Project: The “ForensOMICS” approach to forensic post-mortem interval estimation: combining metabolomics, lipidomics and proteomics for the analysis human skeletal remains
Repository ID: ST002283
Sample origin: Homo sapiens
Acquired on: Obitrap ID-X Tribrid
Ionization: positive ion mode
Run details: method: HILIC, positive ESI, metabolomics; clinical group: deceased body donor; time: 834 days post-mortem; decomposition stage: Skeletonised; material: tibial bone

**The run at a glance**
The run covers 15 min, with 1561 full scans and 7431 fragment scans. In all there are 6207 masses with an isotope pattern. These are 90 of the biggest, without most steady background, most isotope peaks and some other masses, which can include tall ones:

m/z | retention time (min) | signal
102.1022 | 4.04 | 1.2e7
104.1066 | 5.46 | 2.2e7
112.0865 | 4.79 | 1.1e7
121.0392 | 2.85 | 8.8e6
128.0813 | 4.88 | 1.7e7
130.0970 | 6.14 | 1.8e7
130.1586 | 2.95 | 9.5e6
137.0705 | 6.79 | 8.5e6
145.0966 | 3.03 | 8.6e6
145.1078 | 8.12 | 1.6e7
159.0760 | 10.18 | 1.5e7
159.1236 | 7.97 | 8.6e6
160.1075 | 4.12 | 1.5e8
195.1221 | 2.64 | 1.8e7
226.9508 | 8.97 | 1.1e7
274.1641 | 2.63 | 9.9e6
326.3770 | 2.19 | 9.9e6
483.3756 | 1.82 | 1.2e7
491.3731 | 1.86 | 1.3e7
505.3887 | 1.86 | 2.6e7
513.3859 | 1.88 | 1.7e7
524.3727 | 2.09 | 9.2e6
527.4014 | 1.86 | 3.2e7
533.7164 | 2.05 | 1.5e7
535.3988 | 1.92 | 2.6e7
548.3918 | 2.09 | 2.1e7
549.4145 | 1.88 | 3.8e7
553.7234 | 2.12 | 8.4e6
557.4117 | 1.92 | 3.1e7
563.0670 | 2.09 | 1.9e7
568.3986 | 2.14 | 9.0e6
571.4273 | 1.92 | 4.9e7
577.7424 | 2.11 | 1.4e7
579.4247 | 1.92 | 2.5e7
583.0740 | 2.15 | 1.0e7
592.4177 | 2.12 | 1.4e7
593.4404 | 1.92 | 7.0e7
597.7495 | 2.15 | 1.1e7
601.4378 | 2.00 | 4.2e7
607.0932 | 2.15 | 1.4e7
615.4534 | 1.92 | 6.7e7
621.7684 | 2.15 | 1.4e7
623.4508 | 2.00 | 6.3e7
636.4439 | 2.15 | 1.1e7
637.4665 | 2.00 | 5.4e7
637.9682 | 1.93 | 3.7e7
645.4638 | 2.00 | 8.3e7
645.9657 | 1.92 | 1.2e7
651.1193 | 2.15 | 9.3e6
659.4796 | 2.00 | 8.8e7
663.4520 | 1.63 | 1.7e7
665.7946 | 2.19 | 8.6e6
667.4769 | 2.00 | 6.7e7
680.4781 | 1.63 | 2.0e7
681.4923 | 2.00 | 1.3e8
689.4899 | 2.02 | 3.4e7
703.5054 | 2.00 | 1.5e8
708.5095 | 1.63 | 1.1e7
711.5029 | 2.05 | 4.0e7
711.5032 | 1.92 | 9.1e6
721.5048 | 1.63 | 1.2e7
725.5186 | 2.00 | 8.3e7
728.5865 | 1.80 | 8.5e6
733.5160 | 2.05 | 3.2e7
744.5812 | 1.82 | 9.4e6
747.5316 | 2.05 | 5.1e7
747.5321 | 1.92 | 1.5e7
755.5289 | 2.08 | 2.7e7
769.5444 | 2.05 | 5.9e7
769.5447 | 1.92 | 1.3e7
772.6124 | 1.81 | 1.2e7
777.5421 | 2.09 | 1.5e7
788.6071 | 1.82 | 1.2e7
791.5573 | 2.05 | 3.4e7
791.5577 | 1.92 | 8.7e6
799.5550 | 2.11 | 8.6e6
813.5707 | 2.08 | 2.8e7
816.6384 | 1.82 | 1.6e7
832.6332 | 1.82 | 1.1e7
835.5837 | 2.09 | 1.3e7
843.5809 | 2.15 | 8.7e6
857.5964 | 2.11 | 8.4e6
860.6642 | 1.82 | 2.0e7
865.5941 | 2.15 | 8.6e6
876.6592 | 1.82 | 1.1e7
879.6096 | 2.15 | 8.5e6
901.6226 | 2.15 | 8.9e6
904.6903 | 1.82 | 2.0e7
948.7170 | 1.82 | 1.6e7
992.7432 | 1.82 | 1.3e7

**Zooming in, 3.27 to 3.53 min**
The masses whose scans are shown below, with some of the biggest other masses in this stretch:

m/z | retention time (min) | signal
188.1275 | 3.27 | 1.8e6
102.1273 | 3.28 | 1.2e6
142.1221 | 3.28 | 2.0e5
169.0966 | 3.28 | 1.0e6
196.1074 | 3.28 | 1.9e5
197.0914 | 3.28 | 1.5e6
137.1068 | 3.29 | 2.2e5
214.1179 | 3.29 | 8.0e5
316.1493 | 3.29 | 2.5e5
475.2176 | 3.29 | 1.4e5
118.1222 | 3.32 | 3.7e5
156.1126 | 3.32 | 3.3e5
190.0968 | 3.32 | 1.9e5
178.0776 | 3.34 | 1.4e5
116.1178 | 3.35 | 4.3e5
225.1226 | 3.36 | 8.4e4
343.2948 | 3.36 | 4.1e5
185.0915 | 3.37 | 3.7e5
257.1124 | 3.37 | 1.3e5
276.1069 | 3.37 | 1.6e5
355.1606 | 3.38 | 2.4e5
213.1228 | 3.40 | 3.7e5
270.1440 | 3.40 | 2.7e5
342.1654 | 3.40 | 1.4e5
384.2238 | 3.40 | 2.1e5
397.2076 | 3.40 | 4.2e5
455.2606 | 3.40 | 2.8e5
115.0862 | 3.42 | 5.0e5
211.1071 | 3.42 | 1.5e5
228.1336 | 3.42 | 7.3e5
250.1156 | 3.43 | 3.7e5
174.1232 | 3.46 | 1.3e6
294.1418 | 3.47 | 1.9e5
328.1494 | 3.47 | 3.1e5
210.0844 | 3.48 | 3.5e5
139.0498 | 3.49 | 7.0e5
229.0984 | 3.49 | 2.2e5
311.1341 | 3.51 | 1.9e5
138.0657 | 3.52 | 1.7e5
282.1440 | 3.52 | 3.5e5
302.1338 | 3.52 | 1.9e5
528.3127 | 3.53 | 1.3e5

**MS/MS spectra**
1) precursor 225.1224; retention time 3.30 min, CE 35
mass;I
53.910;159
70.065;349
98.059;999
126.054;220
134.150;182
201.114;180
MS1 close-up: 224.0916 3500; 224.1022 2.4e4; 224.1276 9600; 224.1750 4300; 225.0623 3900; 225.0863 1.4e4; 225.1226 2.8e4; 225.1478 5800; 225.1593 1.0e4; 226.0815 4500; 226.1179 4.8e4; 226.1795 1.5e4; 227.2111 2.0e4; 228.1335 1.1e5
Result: The ion is C11H17N2O3+. Estimated probability 0.99.
Ranked candidates:
- O=CC1CCCN1C(=O)C1CCCN1C=O as [M+H]+ 0.15
- CC(C)C(NC(=O)C1CCCN1C=O)C(=O)O as [M+H-H2O]+ (in silico) 0.04
- none of these 0.81

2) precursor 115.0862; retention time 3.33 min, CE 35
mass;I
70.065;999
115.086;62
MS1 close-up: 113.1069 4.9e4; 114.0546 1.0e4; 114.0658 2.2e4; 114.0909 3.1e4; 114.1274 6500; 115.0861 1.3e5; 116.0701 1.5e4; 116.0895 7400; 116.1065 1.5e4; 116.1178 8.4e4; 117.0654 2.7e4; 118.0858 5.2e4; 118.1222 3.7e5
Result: The ion is C5H11N2O+. Estimated probability 1.00. Likely class: Carboxylic acids and derivatives.
Ranked candidates:
- 3-aminopiperidin-2-one, NC1CCCNC1=O as [M+H]+ 0.18
- Ornithine, NCCCC(N)C(=O)O as [M+H-H2O]+ 0.18
- prolinamide, NC(=O)C1CCCN1 as [M+H]+ 0.07
- none of these 0.57

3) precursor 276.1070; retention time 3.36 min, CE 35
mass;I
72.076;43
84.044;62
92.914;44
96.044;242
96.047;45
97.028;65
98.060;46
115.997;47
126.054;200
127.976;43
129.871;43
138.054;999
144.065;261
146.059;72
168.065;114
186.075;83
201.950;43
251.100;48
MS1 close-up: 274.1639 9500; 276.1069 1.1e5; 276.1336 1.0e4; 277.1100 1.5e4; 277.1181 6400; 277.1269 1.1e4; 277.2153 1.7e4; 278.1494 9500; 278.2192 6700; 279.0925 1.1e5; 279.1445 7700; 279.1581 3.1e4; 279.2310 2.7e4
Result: The ion is C11H18NO7+. Estimated probability 1.00. Likely class: Organooxygen compounds.

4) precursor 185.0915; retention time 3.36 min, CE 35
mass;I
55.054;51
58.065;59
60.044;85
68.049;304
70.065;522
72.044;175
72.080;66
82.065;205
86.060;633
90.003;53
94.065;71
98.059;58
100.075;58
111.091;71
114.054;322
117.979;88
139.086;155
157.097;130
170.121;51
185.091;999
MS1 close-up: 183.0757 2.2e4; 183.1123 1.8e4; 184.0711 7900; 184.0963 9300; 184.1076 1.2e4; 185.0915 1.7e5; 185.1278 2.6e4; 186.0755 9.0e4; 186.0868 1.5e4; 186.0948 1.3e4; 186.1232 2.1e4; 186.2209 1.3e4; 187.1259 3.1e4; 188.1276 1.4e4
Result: Peaks explained: 86.060 C4H8NO+, 70.065 C4H8N+. The ion is C8H13N2O3+. Estimated probability 1.00. Likely class: Carboxylic acids and derivatives.
Ranked candidates for C8H12N2O3 [M+H]+:
- S,R,R-cyclo(Ala, OHPro), CC1N=C(O)C2CC(O)CN2C1=O 0.23
- O=C1NC(CO)C(=O)N2CCCC12 0.04
- none of these 0.73

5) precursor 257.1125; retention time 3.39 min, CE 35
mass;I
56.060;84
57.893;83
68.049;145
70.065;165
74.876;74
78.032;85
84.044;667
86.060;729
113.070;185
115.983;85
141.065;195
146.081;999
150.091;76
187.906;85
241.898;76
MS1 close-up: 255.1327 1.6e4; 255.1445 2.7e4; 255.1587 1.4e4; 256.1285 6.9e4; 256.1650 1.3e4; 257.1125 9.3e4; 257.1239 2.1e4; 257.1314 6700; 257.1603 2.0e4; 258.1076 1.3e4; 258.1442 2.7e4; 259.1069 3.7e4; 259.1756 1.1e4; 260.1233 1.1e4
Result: Ion formula probably C11H17N2O5+. Estimated probability 0.89.

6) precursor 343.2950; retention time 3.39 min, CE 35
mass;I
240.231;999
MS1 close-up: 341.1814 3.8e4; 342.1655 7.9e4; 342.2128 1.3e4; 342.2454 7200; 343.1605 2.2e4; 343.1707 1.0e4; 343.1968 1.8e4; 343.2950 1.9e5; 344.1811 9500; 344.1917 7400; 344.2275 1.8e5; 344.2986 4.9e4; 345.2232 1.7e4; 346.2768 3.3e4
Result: The ion is C19H39N2O3+. Estimated probability 1.00. Likely class: Carboxylic acids and derivatives.

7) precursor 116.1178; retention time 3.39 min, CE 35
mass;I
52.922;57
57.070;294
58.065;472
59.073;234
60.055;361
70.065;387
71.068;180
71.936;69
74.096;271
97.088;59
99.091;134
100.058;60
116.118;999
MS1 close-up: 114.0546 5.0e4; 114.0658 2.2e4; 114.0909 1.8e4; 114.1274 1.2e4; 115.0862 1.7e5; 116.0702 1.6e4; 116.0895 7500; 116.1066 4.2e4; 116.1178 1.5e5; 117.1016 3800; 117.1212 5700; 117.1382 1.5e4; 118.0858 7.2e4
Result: Likely formula C5H13N3 ([M+H]+, ion C5H14N3+). Estimated probability 0.97. Likely class: Organonitrogen compounds.
Ranked candidates for C5H13N3 [M+H]+:
- 2-butylguanidine, CCCCN=C(N)N 0.22
- none of these 0.78

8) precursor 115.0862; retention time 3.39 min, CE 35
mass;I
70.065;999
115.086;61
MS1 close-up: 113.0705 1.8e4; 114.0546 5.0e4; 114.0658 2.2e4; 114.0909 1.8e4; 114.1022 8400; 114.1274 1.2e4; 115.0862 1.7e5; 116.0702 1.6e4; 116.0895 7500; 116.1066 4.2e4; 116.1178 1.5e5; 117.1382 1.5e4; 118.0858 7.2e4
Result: The ion is C5H11N2O+. Estimated probability 1.00. Likely class: Carboxylic acids and derivatives. May be an in-source fragment.

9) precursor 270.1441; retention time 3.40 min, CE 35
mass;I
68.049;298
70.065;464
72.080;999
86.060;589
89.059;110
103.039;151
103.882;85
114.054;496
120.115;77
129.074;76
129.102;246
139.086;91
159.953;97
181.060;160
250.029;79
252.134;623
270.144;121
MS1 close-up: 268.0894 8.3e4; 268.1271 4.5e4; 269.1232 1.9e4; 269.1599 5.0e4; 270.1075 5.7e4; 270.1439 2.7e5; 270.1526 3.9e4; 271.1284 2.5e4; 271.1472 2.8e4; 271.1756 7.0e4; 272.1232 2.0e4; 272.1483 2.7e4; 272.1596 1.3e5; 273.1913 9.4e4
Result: Likely formula C12H19N3O4 ([M+H]+, ion C12H20N3O4+). Estimated probability 0.76. Likely class: Carboxylic acids and derivatives.

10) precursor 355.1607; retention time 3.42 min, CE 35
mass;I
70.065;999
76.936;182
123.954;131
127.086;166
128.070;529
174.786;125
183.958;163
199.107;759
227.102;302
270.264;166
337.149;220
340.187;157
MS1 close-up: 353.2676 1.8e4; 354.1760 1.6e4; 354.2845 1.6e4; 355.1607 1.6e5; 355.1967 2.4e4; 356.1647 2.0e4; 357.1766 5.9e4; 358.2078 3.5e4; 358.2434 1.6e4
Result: Mass differences fit H2O to 337.149. Tentative formulas, best first: C15H23N4O6+ 0.09.

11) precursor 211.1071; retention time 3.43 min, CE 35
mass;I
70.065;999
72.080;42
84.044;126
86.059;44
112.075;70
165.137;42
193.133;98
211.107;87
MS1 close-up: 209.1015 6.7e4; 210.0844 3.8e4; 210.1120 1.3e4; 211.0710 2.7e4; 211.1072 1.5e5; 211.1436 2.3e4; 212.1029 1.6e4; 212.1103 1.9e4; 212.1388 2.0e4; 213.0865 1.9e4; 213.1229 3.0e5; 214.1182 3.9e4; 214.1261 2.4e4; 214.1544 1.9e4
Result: The ion is C10H15N2O3+. Estimated probability 0.97. Likely class: Carboxylic acids and derivatives.

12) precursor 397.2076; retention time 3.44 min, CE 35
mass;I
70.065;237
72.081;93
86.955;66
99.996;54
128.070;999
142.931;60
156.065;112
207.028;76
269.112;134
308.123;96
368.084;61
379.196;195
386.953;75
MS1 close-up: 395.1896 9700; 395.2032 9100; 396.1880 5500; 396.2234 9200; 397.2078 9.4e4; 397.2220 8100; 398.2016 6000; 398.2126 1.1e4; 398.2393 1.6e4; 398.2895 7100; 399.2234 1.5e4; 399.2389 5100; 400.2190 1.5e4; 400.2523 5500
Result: Mass differences fit H2O to 379.196. Assigned product ions: 128.070 C6H10NO2+, 70.065 C4H8N+. Ion formula probably C18H29N4O6+. Estimated probability 0.66.

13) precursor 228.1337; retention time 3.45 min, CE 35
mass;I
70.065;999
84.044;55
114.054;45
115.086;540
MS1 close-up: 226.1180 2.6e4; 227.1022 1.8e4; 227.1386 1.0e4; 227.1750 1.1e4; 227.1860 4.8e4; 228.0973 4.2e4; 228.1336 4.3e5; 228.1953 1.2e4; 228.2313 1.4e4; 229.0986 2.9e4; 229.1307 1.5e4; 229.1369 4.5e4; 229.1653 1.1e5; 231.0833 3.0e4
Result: Tentatively 1-[2-(propanoylamino)acetyl]pyrrolidine-2-carboxamide, CCC(=O)NCC(=O)N1CCCC1C(N)=O or a related isomer (C10H17N3O3, [M+H]+). Estimated probability 0.51. Likely class: Carboxylic acids and derivatives.

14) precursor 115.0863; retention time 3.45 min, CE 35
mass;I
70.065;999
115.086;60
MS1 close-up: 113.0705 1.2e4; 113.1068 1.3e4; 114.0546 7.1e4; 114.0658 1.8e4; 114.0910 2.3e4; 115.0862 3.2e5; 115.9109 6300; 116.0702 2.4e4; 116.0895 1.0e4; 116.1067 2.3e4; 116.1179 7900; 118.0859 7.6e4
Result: The ion is C5H11N2O+. Estimated probability 1.00. Likely class: Carboxylic acids and derivatives. May be an in-source fragment.

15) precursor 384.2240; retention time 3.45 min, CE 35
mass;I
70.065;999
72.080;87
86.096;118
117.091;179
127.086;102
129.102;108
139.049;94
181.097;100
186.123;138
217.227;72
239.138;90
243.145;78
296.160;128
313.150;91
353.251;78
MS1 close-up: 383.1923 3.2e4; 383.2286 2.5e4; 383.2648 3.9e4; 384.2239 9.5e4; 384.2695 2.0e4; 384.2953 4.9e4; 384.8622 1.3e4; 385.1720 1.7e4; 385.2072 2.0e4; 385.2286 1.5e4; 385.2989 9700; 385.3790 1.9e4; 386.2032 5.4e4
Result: Assigned product ions: 117.091 C6H13O2+, 70.065 C4H8N+. Ion formula probably C17H30N5O5+. Estimated probability 0.69.

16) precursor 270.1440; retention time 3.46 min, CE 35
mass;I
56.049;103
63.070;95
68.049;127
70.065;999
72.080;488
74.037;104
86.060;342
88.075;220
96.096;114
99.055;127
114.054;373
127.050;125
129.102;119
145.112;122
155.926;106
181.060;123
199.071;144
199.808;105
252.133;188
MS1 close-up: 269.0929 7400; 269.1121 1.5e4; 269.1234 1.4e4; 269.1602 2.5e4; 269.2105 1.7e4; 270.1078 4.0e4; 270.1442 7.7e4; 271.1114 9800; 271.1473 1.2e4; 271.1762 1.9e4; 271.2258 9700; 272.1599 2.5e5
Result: Likely formula C12H19N3O4 ([M+H]+, ion C12H20N3O4+). Estimated probability 0.73.

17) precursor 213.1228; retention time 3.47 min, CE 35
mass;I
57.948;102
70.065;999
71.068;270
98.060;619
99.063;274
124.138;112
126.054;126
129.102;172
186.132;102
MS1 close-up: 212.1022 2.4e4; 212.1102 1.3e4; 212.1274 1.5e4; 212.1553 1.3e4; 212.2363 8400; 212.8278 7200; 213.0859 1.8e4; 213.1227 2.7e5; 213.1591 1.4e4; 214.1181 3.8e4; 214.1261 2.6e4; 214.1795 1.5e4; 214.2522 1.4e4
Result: Likely formula C10H16N2O3 ([M+H]+, ion C10H17N2O3+). Estimated probability 0.96. Likely class: Carboxylic acids and derivatives.
Ranked candidates for C10H16N2O3 [M+H]+:
- 2-(morpholine-4-carbonyl)pyrrolidine-1-carbaldehyde, O=CN1CCCC1C(=O)N1CCOCC1 0.23
- Pro-Pro, O=C(O)C1CCCN1C(=O)C1CCCN1 0.05
- none of these 0.72

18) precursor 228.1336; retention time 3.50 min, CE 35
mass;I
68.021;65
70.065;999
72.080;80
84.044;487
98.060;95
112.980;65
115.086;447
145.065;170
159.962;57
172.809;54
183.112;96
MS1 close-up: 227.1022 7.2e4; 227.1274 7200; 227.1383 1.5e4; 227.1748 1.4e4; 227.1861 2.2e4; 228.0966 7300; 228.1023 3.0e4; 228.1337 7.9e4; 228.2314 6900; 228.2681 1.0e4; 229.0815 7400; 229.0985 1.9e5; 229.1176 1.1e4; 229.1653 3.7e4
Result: Ion formula probably C10H18N3O3+. Estimated probability 0.75.

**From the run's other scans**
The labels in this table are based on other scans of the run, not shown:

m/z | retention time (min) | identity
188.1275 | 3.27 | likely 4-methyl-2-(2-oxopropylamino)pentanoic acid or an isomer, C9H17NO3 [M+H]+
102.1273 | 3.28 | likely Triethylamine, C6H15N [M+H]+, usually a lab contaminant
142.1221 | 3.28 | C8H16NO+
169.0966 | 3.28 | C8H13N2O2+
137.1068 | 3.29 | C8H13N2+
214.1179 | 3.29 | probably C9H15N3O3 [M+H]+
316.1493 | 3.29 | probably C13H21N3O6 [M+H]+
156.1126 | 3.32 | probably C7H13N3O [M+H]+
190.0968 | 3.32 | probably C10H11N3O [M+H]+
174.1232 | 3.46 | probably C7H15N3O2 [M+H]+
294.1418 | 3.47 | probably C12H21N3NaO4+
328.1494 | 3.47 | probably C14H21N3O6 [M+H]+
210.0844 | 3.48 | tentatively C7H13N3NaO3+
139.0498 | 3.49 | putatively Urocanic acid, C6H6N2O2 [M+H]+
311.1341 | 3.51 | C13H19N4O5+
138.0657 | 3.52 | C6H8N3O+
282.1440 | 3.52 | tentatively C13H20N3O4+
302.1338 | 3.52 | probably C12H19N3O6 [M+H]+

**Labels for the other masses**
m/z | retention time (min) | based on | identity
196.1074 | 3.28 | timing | probably [M+H-H2O]+ of the molecule that gives 214.1179 (C9H15N3O3)
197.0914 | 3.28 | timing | probably [M+H-NH3]+ of the molecule that gives 214.1179 (C9H15N3O3)
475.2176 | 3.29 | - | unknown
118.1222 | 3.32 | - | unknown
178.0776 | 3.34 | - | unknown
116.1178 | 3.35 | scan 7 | probably C5H13N3 [M+H]+
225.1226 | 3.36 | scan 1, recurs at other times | C11H17N2O3+ (perhaps background, or a peak's tail)
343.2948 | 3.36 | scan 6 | C19H39N2O3+
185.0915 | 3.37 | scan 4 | C8H13N2O3+
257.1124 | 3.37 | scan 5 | tentatively C11H17N2O5+
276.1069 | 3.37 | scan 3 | C11H18NO7+
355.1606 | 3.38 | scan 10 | unknown
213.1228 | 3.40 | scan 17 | probably C10H16N2O3 [M+H]+
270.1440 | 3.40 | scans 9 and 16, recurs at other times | probably C12H19N3O4 [M+H]+ (perhaps background, or a peak's tail)
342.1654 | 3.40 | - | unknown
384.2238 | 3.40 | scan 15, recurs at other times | tentatively C17H30N5O5+ (perhaps background, or a peak's tail)
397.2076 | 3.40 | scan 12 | tentatively C18H29N4O6+
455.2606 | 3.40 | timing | probably [2M+H]+ of the molecule that gives 228.1336 (C10H17N3O3)
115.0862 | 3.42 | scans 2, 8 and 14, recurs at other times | C5H11N2O+ (perhaps background, or a peak's tail)
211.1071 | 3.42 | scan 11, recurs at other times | C10H15N2O3+ (perhaps background, or a peak's tail)
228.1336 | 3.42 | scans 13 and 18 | tentatively 1-[2-(propanoylamino)acetyl]pyrrolidine-2-carboxamide or an isomer, C10H17N3O3 [M+H]+
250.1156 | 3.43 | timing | probably [M+Na]+ of the molecule that gives 228.1336 (C10H17N3O3)
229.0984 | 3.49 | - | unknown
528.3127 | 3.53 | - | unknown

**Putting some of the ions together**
- At 3.29 min, 3 masses probably come from one molecule, C9H15N3O3: 214.1179 [M+H]+, 196.1074 [M+H-H2O]+ and 197.0914 [M+H-NH3]+.
- At 3.42 min, 3 masses probably come from one molecule, tentatively 1-[2-(propanoylamino)acetyl]pyrrolidine-2-carboxamide or an isomer (C10H17N3O3): 228.1336 [M+H]+, 250.1156 [M+Na]+ and 455.2606 [2M+H]+.